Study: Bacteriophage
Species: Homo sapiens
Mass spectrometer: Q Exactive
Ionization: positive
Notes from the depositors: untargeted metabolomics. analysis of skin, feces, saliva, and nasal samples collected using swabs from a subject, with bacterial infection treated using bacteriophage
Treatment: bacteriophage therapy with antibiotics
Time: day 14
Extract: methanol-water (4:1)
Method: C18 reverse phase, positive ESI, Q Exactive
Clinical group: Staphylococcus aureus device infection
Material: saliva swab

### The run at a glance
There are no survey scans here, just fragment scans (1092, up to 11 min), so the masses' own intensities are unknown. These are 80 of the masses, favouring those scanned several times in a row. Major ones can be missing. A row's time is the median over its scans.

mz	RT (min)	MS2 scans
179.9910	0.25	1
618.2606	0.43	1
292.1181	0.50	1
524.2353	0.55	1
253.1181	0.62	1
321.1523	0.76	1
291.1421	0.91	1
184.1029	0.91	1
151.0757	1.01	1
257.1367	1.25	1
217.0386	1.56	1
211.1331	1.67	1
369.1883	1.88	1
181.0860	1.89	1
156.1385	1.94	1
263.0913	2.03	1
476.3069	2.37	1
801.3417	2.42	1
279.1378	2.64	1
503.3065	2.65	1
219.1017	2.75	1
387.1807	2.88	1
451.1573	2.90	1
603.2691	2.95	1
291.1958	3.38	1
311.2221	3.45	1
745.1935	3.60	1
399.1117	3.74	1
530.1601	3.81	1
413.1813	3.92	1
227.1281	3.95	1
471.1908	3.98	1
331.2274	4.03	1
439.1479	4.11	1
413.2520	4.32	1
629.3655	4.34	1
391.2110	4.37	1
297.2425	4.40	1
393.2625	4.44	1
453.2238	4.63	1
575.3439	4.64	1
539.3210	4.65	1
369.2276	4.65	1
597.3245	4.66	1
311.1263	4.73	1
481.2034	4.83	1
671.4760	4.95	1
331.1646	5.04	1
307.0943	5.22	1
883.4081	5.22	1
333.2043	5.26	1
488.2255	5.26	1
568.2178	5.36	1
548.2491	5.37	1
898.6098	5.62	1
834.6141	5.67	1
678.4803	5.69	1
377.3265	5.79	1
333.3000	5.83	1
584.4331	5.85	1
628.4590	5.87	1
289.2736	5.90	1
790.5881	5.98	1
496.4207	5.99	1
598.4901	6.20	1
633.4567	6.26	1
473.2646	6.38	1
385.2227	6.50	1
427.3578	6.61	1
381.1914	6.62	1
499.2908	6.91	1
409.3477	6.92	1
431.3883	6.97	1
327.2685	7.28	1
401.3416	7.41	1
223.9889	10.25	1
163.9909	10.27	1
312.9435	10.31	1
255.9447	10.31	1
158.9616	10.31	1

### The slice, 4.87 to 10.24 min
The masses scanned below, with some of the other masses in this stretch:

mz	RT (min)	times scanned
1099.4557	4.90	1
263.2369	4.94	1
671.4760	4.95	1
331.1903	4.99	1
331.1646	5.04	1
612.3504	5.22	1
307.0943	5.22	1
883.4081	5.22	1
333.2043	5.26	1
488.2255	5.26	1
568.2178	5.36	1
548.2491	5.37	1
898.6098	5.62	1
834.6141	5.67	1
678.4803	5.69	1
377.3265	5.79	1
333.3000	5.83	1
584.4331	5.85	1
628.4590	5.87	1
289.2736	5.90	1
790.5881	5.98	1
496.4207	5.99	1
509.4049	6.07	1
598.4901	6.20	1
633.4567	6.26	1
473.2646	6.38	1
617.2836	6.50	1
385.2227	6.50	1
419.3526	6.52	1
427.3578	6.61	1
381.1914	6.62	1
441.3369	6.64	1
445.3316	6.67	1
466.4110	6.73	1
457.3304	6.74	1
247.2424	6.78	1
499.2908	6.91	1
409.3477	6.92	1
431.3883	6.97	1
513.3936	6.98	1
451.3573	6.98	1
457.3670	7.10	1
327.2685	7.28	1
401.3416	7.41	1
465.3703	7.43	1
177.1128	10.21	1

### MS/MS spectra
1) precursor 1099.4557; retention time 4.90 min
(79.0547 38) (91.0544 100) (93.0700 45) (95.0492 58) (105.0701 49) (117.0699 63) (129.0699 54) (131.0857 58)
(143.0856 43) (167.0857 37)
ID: Small ions: 143.0856 C11H11+, 131.0857 C10H11+, 129.0699 C10H9+, 117.0699 C9H9+, 105.0701 C8H9+, 95.0492 C6H7O+, 93.0700 C7H9+, 91.0544 C7H7+, 79.0547 C6H7+. Often a marker: 91.0544 (benzyl or tropylium); isomers are possible.

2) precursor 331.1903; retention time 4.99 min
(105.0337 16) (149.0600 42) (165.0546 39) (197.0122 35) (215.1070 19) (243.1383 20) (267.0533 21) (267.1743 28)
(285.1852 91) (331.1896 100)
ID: Likely Carnosol, CC(C)c1cc2c(c(O)c1O)C13CCCC(C)(C)C1CC2OC3=O or a close isomer (C20H26O4, [M+H]+). (p = 0.82).
Peaks: 105.0337: C7H5O+; 149.0600: C9H9O2+; 165.0546: C9H9O3+; 215.1070: C14H15O2+; 243.1383: C16H19O2+ (loss of C4H8O2); 267.1743: C19H23O+ (loss of CH2O2 + H2O); 285.1852: C19H25O2+ (loss of CH2O2); 331.1896: C20H27O4+ precursor
Ranked candidates for C20H26O4 [M+H]+: Carnosol, CC(C)c1cc2c(c(O)c1O)C13CCCC(C)(C)C1CC2OC3=O (0.48); CC(C)c1cc(O)c2c(c1O)C1CC3C(C)(C)CCCC23C(=O)O1 (0.13); not listed (0.39)

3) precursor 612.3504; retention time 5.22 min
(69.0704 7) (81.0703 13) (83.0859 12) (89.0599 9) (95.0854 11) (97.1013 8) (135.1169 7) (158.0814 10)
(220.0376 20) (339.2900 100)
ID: Ion formula probably C28H55NO11P+. (p = 0.59).
Peaks: 69.0704: C5H9+; 81.0703: C6H9+; 83.0859: C6H11+; 89.0599: C4H9O2+; 95.0854: C7H11+; 97.1013: C7H13+; 135.1169: C10H15+; 158.0814: C7H12NO3+; 220.0376: C7H11NO5P+; 339.2900: C21H39O3+

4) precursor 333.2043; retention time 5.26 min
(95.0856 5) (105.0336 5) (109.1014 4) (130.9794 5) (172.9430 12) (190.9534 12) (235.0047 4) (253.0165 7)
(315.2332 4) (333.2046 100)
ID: The ion is C18H30NaO4+. Another ion of the same compound would help confirm this.

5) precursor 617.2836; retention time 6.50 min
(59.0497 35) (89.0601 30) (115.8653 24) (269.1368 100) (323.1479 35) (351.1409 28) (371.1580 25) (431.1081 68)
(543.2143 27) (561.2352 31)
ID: Small ions: 89.0601 C4H9O2+, 59.0497 C3H7O+. Often a marker: 89.0601 (polyethylene glycol unit); isomers are possible.

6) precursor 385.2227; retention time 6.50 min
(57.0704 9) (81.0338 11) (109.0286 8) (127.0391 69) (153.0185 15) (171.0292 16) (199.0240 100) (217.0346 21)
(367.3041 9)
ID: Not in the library, but it fragments like Dodecyl gallate (CCCCCCCCCCCCOC(=O)c1cc(O)c(O)c(O)c1) offset by +46.0055 = +CH2O2. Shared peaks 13, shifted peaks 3. Formula C20H32O7, [M+H]+. The link is tentative.
Peaks: 57.0704: C4H9+; 81.0338: C5H5O+; 109.0286: C6H5O2+; 127.0391: C6H7O3+; 153.0185: C7H5O4+; 171.0292: C7H7O5+; 199.0240: C8H7O6+; 217.0346: C8H9O7+

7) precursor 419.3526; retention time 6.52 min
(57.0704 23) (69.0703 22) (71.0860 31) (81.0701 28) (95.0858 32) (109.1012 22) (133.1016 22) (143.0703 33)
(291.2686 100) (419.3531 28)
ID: The ion is C27H47O3+. (p = 1.00).
Peaks: 57.0704: C4H9+; 69.0703: C5H9+; 71.0860: C5H11+; 81.0701: C6H9+; 95.0858: C7H11+; 109.1012: C8H13+; 133.1016: C10H13+; 143.0703: C7H11O3+; 291.2686: C20H35O+; 419.3531: C27H47O3+ precursor

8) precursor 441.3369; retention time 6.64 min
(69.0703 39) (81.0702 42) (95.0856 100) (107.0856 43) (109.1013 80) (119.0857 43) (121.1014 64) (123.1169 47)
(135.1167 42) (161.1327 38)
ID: The ion is C29H45O3+. (p = 0.99). Class: Prenol lipids.
Peaks: 69.0703: C5H9+; 81.0702: C6H9+; 95.0856: C7H11+; 107.0856: C8H11+; 109.1013: C8H13+; 119.0857: C9H11+; 121.1014: C9H13+; 123.1169: C9H15+; 135.1167: C10H15+; 161.1327: C12H17+

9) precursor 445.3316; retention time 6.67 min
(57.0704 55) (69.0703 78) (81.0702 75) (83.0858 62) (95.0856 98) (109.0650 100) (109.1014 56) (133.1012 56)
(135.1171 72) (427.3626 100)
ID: C28H45O4+; most likely C28H44O4 as [M+H]+. No structure assigned. (p = 0.77).
Peaks: 57.0704: C4H9+; 69.0703: C5H9+; 81.0702: C6H9+; 83.0858: C6H11+; 95.0856: C7H11+; 109.0650: C7H9O+; 109.1014: C8H13+; 133.1012: C10H13+; 135.1171: C10H15+

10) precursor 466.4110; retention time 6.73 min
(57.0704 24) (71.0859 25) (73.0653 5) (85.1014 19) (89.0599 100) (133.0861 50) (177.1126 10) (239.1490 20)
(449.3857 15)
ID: C25H56NO6+; most likely C25H52O6 as [M+NH4]+. No structure assigned. (p = 0.96).
Peaks: 57.0704: C4H9+; 71.0859: C5H11+; 73.0653: C4H9O+; 85.1014: C6H13+; 239.1490: C10H23O6+; 449.3857: C25H53O6+ (loss of NH3)

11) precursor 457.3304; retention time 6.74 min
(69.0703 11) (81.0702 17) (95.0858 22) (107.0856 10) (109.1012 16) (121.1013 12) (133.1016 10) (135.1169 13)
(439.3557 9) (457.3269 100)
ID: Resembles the [M+H]+ spectrum of 2a-Acetoxy-3,22-stictandione (CC(=O)OC1CC2(C)C(CCC3(C)C2CCC2C4(C)CCC(C)(C)C(=O)C4CCC23C)C(C)(C)C1=O, m/z 499.3782); the precursor differs by -C3H6. (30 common, 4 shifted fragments) So [M+H]+ of C29H44O4. The scaffold is a hypothesis.
Peaks: 69.0703: C5H9+; 81.0702: C6H9+; 95.0858: C7H11+; 107.0856: C8H11+; 109.1012: C8H13+; 121.1013: C9H13+; 133.1016: C10H13+; 135.1169: C10H15+; 457.3269: C29H45O4+ precursor

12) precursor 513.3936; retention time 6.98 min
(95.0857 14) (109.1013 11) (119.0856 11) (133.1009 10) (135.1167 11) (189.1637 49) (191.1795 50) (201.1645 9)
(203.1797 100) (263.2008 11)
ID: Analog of Ursolic acid 3-acetate (CC(=O)OC1CCC2(C)C(CCC3(C)C2CC=C2C4C(C)C(C)CCC4(C(=O)O)CCC23C)C1(C)C); mass difference +14.0157, +CH2. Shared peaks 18, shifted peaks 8. Likely C33H52O4, observed as [M+H]+. Suggests one more CH2 (methylated form or homolog). The link is tentative.
Peaks: 95.0857: C7H11+; 109.1013: C8H13+; 119.0856: C9H11+; 133.1009: C10H13+; 135.1167: C10H15+; 189.1637: C14H21+; 191.1795: C14H23+; 201.1645: C15H21+; 203.1797: C15H23+; 263.2008: C17H27O2+

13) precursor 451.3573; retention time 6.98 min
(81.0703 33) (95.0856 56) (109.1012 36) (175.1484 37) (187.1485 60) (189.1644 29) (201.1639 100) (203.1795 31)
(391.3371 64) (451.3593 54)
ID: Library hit: methyl betulonate; C31H48O3; [M+H-H2O]+; C=C(C)C1CCC2(C(=O)OC)CCC3(C)C(CCC4C5(C)CCC(=O)C(C)(C)C5CCC43C)C12.
Peaks: 81.0703: C6H9+; 95.0856: C7H11+; 109.1012: C8H13+; 175.1484: C13H19+; 187.1485: C14H19+; 189.1644: C14H21+; 201.1639: C15H21+; 203.1795: C15H23+; 391.3371: C29H43+ (loss of C2H4O2); 451.3593: C31H47O2+ precursor

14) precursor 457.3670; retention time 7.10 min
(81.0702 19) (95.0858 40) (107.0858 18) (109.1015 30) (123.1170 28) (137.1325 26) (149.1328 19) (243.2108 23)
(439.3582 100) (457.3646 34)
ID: C30H49O3+; most likely C30H48O3 as [M+H]+. No structure assigned. (p = 0.92).
Peaks: 81.0702: C6H9+; 95.0858: C7H11+; 107.0858: C8H11+; 109.1015: C8H13+; 123.1170: C9H15+; 137.1325: C10H17+; 149.1328: C11H17+; 243.2108: C18H27+; 439.3582: C30H47O2+ (loss of H2O); 457.3646: C30H49O3+ precursor

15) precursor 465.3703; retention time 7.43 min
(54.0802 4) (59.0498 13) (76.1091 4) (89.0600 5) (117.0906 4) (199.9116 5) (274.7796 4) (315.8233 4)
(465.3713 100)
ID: The ion is C30H50NaO2+. (p = 0.90). Class: Prenol lipids. Another ion of the same compound would help confirm this.
Peaks: 59.0498: C3H7O+; 117.0906: C6H13O2+; 465.3713: C30H50NaO2+ precursor

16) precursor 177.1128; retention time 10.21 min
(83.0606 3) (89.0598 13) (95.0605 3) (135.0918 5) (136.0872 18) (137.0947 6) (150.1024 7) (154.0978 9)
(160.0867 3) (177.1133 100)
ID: The ion is C9H13N4+. (p = 0.90).
Peaks: 83.0606: C4H7N2+ (loss of C5H6N2); 95.0605: C5H7N2+ (loss of C4H6N2); 135.0918: C8H11N2+ (loss of CH2N2); 136.0872: C7H10N3+ (loss of C2H3N); 137.0947: C7H11N3+•; 150.1024: C8H12N3+ (loss of HCN); 160.0867: C9H10N3+ (loss of NH3); 177.1133: C9H13N4+ precursor

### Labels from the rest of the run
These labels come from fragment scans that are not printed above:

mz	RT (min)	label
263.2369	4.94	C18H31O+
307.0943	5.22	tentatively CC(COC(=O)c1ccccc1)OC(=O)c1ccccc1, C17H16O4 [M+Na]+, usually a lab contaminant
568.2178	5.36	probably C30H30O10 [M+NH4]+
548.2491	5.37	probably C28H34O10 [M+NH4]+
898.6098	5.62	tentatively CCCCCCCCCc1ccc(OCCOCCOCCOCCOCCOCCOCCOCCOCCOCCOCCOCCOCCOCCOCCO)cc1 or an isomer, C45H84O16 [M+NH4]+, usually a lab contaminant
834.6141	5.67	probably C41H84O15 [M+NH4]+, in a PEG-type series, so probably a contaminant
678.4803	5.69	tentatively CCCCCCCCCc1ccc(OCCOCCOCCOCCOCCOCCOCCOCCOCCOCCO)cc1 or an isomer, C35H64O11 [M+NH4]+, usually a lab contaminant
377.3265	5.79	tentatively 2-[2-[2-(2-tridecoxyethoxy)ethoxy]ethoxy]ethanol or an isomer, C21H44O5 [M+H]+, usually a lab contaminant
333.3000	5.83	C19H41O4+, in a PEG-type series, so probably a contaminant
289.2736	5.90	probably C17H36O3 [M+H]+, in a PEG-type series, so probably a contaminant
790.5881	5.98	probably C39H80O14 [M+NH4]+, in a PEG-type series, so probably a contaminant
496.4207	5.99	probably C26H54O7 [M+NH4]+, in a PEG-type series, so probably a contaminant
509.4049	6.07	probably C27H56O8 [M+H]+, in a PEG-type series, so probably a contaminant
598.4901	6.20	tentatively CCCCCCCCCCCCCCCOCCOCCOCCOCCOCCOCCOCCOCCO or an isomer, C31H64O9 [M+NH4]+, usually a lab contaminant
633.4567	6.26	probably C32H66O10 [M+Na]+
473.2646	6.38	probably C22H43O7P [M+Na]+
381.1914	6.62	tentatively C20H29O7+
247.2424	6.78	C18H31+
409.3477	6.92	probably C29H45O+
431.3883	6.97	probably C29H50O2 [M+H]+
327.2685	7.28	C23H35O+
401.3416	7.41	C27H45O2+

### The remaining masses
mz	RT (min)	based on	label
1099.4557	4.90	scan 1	not assigned
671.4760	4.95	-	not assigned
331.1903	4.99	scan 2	likely Carnosol or an isomer, C20H26O4 [M+H]+
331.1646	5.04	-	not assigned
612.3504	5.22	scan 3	tentatively C28H55NO11P+
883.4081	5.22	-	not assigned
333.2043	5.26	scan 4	probably C18H30NaO4+
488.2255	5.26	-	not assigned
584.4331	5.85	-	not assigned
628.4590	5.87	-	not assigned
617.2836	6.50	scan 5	not assigned
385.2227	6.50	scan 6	probably C20H32O7 [M+H]+
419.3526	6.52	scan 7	C27H47O3+
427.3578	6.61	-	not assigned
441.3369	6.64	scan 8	C29H45O3+
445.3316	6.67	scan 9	probably C28H44O4 [M+H]+
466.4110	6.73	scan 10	probably C25H52O6 [M+NH4]+
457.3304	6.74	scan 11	probably C29H44O4 [M+H]+
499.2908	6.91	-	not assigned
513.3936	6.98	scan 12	probably C33H52O4 [M+H]+
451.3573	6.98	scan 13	putatively methyl betulonate, C31H48O3 [M+H-H2O]+
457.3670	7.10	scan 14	probably C30H48O3 [M+H]+
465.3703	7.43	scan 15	probably C30H50NaO2+
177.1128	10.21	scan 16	C9H13N4+